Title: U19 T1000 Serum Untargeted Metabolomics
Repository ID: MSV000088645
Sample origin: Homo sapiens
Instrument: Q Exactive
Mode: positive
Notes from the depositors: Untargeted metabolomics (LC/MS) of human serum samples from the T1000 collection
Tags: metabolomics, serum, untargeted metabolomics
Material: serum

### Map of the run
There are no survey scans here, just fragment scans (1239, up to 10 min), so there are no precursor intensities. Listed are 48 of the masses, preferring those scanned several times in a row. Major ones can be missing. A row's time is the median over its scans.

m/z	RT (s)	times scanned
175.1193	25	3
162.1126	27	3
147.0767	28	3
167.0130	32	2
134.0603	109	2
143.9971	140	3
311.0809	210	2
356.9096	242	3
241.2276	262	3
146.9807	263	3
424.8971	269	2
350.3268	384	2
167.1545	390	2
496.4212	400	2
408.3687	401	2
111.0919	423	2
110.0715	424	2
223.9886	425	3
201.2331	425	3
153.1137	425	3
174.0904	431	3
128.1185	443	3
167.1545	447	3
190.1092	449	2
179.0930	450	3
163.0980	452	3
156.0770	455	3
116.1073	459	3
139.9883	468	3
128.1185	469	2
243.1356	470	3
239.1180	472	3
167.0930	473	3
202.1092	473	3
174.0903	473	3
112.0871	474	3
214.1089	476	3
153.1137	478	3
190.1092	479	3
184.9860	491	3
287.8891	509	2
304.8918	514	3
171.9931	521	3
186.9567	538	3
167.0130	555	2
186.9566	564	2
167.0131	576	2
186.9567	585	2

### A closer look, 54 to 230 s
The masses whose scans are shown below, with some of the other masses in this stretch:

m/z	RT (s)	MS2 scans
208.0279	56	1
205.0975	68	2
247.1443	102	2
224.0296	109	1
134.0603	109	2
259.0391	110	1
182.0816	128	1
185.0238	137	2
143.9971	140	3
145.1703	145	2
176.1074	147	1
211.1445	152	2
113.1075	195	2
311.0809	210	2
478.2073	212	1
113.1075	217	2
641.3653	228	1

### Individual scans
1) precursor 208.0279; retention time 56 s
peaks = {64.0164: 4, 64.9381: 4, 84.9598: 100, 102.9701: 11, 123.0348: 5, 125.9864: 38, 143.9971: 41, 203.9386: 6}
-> Reads as inorganic or metal-containing ion.

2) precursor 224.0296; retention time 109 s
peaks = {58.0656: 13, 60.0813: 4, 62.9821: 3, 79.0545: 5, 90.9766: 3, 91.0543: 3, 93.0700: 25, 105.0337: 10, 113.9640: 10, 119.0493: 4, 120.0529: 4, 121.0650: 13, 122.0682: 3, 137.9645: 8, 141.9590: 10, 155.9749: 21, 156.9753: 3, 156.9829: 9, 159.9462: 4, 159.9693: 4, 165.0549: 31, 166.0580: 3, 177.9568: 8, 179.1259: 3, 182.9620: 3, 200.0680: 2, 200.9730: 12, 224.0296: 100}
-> Unknown.

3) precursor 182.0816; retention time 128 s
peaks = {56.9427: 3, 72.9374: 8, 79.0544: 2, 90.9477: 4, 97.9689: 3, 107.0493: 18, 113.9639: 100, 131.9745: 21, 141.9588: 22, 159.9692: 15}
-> Best ion formula, uncertain: C9H12NO3+. This spectrum alone may not be enough to confirm it. Much of the strong signal is not assigned to this ion.

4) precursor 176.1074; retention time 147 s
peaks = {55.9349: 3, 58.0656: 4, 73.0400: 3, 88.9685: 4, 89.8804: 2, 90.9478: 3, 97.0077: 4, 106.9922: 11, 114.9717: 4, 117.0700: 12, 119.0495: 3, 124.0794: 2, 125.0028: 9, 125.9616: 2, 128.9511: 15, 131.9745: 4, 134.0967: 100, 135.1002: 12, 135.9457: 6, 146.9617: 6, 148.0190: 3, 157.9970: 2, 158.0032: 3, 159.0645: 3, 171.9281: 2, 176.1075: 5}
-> Best ion formula, uncertain: C11H14NO+.
Annotated peaks: 117.0700: C9H9+ (loss of C2H5NO); 134.0967: C9H12N+ (loss of C2H2O); 176.1075: C11H14NO+ (precursor)

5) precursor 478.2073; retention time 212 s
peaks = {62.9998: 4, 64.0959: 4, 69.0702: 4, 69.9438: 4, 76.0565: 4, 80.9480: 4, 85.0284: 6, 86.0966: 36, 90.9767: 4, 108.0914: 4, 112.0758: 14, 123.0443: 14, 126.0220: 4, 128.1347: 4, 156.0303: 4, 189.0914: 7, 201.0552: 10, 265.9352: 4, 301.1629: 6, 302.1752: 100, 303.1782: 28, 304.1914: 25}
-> Best ion formula, uncertain: C24H32NO9+.
Annotated peaks: 85.0284: C4H5O2+; 86.0966: C5H12N+; 112.0758: C6H10NO+; 123.0443: C7H7O2+; 156.0303: C6H6NO4+; 189.0914: C12H13O2+; 201.0552: C12H9O3+; 302.1752: C18H24NO3+; 304.1914: C18H26NO3+

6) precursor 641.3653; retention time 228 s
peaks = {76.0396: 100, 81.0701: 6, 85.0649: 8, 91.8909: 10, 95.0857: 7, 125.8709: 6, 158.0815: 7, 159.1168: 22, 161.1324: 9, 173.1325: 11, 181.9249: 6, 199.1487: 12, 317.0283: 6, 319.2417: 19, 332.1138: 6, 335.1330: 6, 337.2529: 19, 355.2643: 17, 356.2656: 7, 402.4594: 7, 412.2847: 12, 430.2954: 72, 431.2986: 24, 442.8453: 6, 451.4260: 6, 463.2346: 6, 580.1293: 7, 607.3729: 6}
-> Best ion formula, uncertain: C32H53N2O11+.
Annotated peaks: 76.0396: C2H6NO2+; 81.0701: C6H9+; 85.0649: C5H9O+; 95.0857: C7H11+; 158.0815: C7H12NO3+; 159.1168: C12H15+; 161.1324: C12H17+; 173.1325: C13H17+; 199.1487: C15H19+; 319.2417: C24H31+; 332.1138: C17H18NO6+; 337.2529: C24H33O+; 355.2643: C24H35O2+; 412.2847: C26H38NO3+; 430.2954: C26H40NO4+; 463.2346: C25H35O8+

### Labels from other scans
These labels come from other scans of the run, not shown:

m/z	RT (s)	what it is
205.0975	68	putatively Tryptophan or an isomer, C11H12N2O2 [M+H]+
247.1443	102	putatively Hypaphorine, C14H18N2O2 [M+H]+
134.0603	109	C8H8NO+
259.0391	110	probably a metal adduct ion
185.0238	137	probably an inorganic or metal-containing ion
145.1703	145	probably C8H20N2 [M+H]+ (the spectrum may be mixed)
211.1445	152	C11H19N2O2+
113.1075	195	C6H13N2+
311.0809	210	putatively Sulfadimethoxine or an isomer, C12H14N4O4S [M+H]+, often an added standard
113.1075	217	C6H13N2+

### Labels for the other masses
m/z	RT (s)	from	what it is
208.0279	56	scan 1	probably an inorganic or metal-containing ion
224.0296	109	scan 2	unlabelled
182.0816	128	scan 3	tentatively C9H12NO3+ (the spectrum may be mixed)
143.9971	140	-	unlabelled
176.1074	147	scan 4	tentatively C11H14NO+
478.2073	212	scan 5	tentatively C24H32NO9+
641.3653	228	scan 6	tentatively C32H53N2O11+